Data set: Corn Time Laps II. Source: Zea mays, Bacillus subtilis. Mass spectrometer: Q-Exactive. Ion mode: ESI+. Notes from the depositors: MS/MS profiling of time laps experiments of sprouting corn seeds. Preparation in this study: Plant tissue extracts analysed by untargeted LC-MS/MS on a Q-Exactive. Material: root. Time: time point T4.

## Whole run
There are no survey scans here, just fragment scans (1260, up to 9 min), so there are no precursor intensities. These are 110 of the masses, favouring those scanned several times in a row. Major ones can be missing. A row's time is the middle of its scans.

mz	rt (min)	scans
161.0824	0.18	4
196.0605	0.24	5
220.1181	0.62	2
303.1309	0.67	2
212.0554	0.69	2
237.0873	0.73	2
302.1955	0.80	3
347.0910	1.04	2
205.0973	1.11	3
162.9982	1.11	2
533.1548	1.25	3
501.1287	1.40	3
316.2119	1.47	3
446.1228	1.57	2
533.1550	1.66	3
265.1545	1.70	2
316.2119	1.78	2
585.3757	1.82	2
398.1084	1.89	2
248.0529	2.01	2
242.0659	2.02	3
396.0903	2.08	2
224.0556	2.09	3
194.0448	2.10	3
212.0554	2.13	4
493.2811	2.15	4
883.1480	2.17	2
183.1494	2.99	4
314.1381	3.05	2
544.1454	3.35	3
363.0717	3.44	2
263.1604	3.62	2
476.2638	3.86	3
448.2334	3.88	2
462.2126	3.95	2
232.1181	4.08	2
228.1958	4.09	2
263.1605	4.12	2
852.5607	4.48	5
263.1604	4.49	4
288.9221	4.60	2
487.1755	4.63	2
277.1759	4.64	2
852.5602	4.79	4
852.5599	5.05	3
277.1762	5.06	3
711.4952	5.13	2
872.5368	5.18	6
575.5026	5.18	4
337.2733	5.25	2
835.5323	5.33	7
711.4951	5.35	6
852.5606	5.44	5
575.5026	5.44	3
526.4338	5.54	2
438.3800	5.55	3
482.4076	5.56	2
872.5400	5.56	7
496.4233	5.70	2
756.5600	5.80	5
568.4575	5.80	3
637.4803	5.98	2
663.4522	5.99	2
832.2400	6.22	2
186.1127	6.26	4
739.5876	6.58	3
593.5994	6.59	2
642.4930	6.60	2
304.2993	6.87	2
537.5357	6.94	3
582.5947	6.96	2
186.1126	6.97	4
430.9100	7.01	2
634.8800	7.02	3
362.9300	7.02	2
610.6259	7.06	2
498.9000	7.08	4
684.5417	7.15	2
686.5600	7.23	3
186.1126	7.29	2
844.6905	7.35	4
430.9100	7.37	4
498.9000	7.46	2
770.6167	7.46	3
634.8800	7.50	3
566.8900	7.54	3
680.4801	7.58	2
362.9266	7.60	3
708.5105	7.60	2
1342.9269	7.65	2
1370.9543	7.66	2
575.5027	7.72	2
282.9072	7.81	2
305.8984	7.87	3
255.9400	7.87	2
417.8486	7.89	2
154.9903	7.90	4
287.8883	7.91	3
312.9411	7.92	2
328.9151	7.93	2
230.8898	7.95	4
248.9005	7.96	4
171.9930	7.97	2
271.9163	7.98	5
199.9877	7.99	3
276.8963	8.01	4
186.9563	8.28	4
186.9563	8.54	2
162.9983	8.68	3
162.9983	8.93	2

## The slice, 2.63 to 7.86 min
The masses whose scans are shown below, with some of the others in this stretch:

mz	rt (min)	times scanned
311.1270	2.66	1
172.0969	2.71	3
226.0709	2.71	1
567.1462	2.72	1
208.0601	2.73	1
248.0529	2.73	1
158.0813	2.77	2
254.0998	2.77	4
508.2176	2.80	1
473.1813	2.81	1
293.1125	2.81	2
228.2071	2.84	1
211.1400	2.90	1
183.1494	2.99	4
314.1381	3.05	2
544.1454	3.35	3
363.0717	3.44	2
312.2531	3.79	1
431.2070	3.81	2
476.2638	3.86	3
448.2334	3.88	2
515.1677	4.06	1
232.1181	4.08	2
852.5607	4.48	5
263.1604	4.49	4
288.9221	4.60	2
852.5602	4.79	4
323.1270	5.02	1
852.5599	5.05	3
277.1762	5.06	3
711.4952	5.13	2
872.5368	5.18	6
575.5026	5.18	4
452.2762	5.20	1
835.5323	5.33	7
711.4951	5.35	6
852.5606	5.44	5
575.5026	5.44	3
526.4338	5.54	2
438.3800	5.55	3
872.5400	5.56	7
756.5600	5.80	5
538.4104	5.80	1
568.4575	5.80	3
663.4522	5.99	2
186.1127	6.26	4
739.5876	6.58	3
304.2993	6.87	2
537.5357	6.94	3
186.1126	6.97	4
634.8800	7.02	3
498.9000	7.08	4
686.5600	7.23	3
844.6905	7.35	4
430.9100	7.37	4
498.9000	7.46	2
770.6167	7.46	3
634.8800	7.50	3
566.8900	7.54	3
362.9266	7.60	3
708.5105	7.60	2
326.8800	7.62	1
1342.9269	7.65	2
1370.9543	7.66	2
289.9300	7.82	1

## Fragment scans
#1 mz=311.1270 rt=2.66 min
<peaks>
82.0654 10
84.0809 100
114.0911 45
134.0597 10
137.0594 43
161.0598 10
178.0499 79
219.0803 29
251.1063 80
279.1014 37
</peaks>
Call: Mass differences fit CH4O to 279.1014, C2H4O2 to 251.1063. Fragments with one fitting formula: 84.0809 C5H10N+, 82.0654 C5H8N+. Often a marker: 84.0809 (lysine or pipecolate immonium); isomers are possible. Ranked ion formulas (unconfirmed): C11H23N2O6S+, score 0.33.

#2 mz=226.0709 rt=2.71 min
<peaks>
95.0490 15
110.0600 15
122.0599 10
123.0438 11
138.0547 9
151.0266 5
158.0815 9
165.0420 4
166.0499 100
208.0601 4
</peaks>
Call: [M+H]+ of C10H11NO5; best candidate, uncertain: HDMBOA, COc1ccc2c(c1)OC(O)C(=O)N2OC.
Peak assignments: 95.0490 C6H7O+ loss of C4H5NO4; 110.0600 C6H8NO+ loss of C4H4O4; 122.0599 C7H8NO+ loss of C3H4O4; 123.0438 C7H7O2+ loss of C3H5NO3; 138.0547 C7H8NO2+ loss of C3H4O3; 166.0499 C8H8NO3+ loss of C2H4O2
Possible structures for C10H11NO5 [M+H]+ (probability): 65% HDMBOA, COc1ccc2c(c1)OC(O)C(=O)N2OC; 4% 4-hydroxy-2,7-dimethoxy-1,4-benzoxazin-3-one, COc1ccc2c(c1)OC(OC)C(=O)N2O; 3% COC(=O)C(=O)Nc1cc(OC)ccc1O (in silico); 28% something else

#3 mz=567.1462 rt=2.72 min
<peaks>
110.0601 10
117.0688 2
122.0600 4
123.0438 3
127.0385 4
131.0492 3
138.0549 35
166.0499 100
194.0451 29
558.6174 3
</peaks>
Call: Fragments with one fitting formula: 110.0601 C6H8NO+. Ranked ion formulas (unconfirmed): C24H27N2O14+, score 0.41.

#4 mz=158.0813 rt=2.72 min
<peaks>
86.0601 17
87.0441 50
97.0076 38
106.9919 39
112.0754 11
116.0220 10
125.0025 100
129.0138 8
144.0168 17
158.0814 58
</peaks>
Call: Ion formula probably C7H12NO3+. Some main peaks are unassigned, so the spectrum may be mixed.

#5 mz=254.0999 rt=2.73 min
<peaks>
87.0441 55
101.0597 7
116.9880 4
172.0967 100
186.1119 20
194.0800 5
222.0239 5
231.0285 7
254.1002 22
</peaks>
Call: [M+Na]+ of C10H17NO5; best candidate, uncertain: 2-[acetyl(2-acetyloxyethyl)amino]ethyl acetate, CC(=O)OCCN(CCOC(C)=O)C(C)=O. Class: Carboxylic acids and derivatives.
Peak assignments: 87.0441 C4H7O2+ loss of C6H10NNaO3; 101.0597 C5H9O2+ loss of C5H8NNaO3; 172.0967 C8H14NO3+ loss of C2H3NaO2; 186.1119 C9H16NO3+ loss of CHNaO2; 254.1002 C10H17NNaO5+ precursor
Possible structures for C10H17NO5 [M+Na]+ (probability): 65% 2-[acetyl(2-acetyloxyethyl)amino]ethyl acetate, CC(=O)OCCN(CCOC(C)=O)C(C)=O; 35% something else

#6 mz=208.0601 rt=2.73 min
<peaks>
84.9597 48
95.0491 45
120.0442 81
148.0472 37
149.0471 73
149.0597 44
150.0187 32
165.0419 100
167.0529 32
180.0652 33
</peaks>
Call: Ion formula probably C10H10NO4+. A better scan would help confirm this.
Peak assignments: 95.0491 C6H7O+ loss of C4H3NO3; 120.0442 C7H6NO+ loss of C3H4O3; 149.0471 C8H7NO2+•; 149.0597 C9H9O2+ loss of CHNO2; 150.0187 C7H4NO3+ loss of C3H6O; 165.0419 C8H7NO3+•; 180.0652 C9H10NO3+ loss of CO

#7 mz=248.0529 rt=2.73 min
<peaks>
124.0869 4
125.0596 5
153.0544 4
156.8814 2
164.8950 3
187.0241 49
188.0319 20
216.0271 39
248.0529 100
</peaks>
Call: Comes out with scan 2, and together they fit one molecule, C10H11NO5, as [M+H]+ there and [M+Na]+ here. [M+Na]+ of C10H11NO5; best candidate, uncertain: HDMBOA, COc1ccc2c(c1)OC(O)C(=O)N2OC. Another ion of the same compound would help confirm this.
Peak assignments: 125.0596 C7H9O2+ loss of C3H2NNaO3; 153.0544 C8H9O3+ loss of C2H2NNaO2; 187.0241 C8H6NNaO3+•; 188.0319 C8H7NNaO3+ loss of C2H4O2; 216.0271 C9H7NNaO4+ loss of CH4O; 248.0529 C10H11NNaO5+ precursor

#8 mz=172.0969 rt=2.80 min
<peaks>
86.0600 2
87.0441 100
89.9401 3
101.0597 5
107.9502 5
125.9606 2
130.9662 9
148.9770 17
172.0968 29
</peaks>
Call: Ion formula probably C8H14NO3+. A better scan would help confirm this.
Peak assignments: 87.0441 C4H7O2+ loss of C4H7NO; 101.0597 C5H9O2+ loss of C3H5NO; 172.0968 C8H14NO3+ precursor

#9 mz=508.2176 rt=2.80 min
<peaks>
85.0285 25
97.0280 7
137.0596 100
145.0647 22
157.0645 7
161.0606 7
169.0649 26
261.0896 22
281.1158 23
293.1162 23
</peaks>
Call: C25H34NO10+; most likely C25H30O10 as [M+NH4]+. No structure assigned. Class: 2-arylbenzofuran flavonoids.
Peak assignments: 85.0285 C4H5O2+; 97.0280 C5H5O2+; 137.0596 C8H9O2+; 145.0647 C10H9O+; 157.0645 C11H9O+; 161.0606 C10H9O2+; 169.0649 C12H9O+; 261.0896 C18H13O2+; 281.1158 C18H17O3+

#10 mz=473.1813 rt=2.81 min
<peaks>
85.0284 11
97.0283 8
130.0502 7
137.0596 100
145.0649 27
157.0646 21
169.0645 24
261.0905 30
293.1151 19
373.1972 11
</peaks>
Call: Elutes with scan 9, and together they fit one molecule, C25H30O10, as [M+NH4]+ there and [M+H-H2O]+ here. The ion is then C25H29O9+.
Peak assignments: 85.0284 C4H5O2+; 97.0283 C5H5O2+; 137.0596 C8H9O2+; 145.0649 C10H9O+; 157.0646 C11H9O+; 169.0645 C12H9O+; 261.0905 C18H13O2+

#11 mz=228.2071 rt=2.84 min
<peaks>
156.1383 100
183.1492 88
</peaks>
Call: Ion formula probably C12H26N3O+.
Peak assignments: 156.1383 C9H18NO+ loss of C3H8N2; 183.1492 C10H19N2O+ loss of C2H7N

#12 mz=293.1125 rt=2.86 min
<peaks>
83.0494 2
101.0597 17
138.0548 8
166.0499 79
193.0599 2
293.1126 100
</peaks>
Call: Ranked ion formulas (unconfirmed): C14H17N2O5+, score 0.61. If right, neutral C14H16N2O5, [M+H]+. Assuming C14H17N2O5+: assigned ions: 166.0499 C8H8NO3+, 138.0548 C7H8NO2+, 101.0597 C5H9O2+.

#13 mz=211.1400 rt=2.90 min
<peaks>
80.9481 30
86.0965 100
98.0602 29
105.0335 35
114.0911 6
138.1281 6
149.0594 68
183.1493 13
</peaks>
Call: Fragments with one fitting formula: 138.1281 C9H16N+, 86.0965 C5H12N+. Often a marker: 86.0965 (leucine or isoleucine immonium); isomers are possible.

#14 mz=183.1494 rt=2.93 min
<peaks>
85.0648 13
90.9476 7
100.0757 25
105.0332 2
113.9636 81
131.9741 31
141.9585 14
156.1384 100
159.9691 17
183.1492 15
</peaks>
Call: Ion formula C10H19N2O+; adduct and structure open. A better scan would help confirm this.

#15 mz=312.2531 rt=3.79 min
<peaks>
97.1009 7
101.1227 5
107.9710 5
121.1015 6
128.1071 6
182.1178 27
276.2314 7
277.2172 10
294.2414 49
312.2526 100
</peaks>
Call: Ion formula C18H34NO3+; adduct and structure open.
Peak assignments: 97.1009 C7H13+; 121.1015 C9H13+ loss of C9H21NO3; 128.1071 C7H14NO+ loss of C11H20O2; 182.1178 C10H16NO2+ loss of C8H18O; 276.2314 C18H30NO+ loss of 2 H2O; 277.2172 C18H29O2+ loss of H2O + NH3; 294.2414 C18H32NO2+ loss of H2O; 312.2526 C18H34NO3+ precursor

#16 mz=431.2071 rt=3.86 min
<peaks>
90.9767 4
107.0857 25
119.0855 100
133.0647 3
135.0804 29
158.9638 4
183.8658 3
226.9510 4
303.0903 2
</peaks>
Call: Ion formula C24H31O7+; adduct and structure open.
Peak assignments: 107.0857 C8H11+; 119.0855 C9H11+; 135.0804 C9H11O+

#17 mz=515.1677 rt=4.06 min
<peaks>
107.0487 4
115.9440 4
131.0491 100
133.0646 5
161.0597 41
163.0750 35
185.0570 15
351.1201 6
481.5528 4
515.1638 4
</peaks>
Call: Ranked ion formulas (unconfirmed): C28H28NaO8+, score 0.53. If right, neutral C28H28O8, [M+Na]+. Assuming C28H28NaO8+: fragment formulas: 351.1201 C19H20NaO5+, 185.0570 C10H10NaO2+, 163.0750 C10H11O2+, 161.0597 C10H9O2+, 133.0646 C9H9O+, 131.0491 C9H7O+.

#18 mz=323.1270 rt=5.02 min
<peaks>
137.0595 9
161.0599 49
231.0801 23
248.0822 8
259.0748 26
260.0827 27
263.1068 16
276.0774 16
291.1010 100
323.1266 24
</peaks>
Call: Ion formula C20H19O4+; adduct and structure open.
Peak assignments: 137.0595 C8H9O2+ loss of C12H10O2; 161.0599 C10H9O2+ loss of C10H10O2; 231.0801 C17H11O+ loss of C3H8O3; 259.0748 C18H11O2+; 260.0827 C18H12O2+•; 263.1068 C18H15O2+ loss of C2H4O2; 276.0774 C18H12O3+•; 291.1010 C19H15O3+ loss of CH4O; 323.1266 C20H19O4+ precursor

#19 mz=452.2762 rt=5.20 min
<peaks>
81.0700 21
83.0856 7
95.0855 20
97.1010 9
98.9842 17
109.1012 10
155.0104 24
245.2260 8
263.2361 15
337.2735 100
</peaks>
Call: Ion formula C21H43NO7P+; adduct and structure open. Class: Glycerophospholipids.
Peak assignments: 81.0700 C6H9+; 83.0856 C6H11+; 95.0855 C7H11+; 97.1010 C7H13+; 98.9842 H4O4P+; 109.1012 C8H13+; 155.0104 C3H8O5P+; 245.2260 C18H29+; 263.2361 C18H31O+

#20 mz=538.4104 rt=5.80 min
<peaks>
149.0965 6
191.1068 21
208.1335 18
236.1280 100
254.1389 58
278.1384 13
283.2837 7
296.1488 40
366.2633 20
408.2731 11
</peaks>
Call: C31H56NO6+; most likely C31H55NO6 as [M+H]+. No structure assigned.
Peak assignments: 149.0965 C10H13O+; 191.1068 C12H15O2+; 208.1335 C12H18NO2+; 236.1280 C13H18NO3+; 254.1389 C13H20NO4+; 278.1384 C15H20NO4+; 296.1488 C15H22NO5+; 366.2633 C21H36NO4+ loss of C10H20O2; 408.2731 C23H38NO5+ loss of C8H18O

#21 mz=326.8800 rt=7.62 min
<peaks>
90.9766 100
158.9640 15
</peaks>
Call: Probably not a sample metabolite as such: salt cluster ion, C2H6O6Cl2Na4K+.

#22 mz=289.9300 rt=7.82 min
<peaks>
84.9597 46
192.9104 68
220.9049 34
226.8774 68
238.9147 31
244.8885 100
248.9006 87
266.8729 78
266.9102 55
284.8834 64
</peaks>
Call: Reads as inorganic or metal-containing ion.

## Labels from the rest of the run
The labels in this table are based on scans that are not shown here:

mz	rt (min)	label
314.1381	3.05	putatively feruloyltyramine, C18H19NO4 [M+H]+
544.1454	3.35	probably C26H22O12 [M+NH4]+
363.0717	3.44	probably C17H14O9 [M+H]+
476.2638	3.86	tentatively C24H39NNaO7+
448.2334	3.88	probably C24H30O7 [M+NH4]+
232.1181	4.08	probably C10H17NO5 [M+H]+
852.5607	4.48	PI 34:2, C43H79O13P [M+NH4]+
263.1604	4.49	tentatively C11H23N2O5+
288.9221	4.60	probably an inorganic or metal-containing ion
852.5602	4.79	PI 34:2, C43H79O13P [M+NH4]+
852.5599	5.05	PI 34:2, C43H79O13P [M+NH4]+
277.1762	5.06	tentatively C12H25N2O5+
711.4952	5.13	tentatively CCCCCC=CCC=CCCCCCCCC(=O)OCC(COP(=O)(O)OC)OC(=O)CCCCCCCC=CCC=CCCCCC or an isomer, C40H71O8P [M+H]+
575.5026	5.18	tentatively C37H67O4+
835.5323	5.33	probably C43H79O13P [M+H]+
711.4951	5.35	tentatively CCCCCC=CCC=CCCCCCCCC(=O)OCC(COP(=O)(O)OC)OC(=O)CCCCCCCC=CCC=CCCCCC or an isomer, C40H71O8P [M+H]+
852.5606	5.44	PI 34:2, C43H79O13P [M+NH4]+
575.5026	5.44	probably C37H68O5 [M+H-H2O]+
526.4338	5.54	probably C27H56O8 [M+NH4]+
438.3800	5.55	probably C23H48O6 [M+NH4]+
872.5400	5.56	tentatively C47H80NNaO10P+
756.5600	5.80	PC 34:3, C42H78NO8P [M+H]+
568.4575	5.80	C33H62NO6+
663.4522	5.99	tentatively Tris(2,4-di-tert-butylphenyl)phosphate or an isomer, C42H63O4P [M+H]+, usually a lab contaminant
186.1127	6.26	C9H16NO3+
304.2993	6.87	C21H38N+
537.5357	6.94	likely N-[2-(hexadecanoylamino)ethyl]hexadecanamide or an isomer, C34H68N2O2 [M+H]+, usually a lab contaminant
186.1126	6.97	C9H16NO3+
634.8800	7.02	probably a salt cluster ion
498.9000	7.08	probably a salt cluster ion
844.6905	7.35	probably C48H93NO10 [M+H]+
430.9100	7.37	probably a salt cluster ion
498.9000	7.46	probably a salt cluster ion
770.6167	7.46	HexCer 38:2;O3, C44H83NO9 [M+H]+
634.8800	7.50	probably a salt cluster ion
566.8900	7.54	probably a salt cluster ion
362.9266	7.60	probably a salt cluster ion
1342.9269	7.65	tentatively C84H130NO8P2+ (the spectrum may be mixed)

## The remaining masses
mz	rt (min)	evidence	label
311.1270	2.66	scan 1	unlabelled
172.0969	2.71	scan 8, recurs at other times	tentatively C8H14NO3+ (perhaps background, or a peak's tail)
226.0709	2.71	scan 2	tentatively HDMBOA, C10H11NO5 [M+H]+
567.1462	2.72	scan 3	unlabelled
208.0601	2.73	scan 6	tentatively C10H10NO4+
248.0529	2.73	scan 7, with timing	probably [M+Na]+ of the molecule that gives 226.0709 (tentatively HDMBOA)
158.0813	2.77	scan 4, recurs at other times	tentatively C7H12NO3+ (the spectrum may be mixed) (perhaps background, or a peak's tail)
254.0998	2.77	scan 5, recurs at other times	tentatively 2-[acetyl(2-acetyloxyethyl)amino]ethyl acetate, C10H17NO5 [M+Na]+, usually a lab contaminant (perhaps background, or a peak's tail)
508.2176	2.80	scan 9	probably C25H30O10 [M+NH4]+
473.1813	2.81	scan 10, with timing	probably [M+H-H2O]+ of the molecule that gives 508.2176 (C25H30O10)
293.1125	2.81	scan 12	unlabelled
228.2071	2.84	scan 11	tentatively C12H26N3O+
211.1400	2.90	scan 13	unlabelled
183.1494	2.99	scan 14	probably C10H19N2O+
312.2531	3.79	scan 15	C18H34NO3+
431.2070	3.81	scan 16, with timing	probably [M+H]+ of the molecule that gives 448.2334 (C24H30O7)
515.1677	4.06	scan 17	unlabelled
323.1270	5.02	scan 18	C20H19O4+
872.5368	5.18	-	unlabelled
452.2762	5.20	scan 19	C21H43NO7P+
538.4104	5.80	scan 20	probably C31H55NO6 [M+H]+
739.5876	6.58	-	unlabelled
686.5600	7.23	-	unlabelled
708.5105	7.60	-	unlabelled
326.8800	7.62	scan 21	probably a salt cluster ion
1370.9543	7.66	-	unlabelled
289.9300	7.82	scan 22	probably an inorganic or metal-containing ion

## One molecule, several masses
- At 2.71 min, 2 masses probably come from one molecule, tentatively HDMBOA (C10H11NO5): 226.0709 [M+H]+ and 248.0529 [M+Na]+.
- At 2.80 min, 2 masses probably come from one molecule, C25H30O10: 508.2176 [M+NH4]+ and 473.1813 [M+H-H2O]+.
- At 3.88 min, 2 masses probably come from one molecule, C24H30O7: 448.2334 [M+NH4]+ and 431.2070 [M+H]+.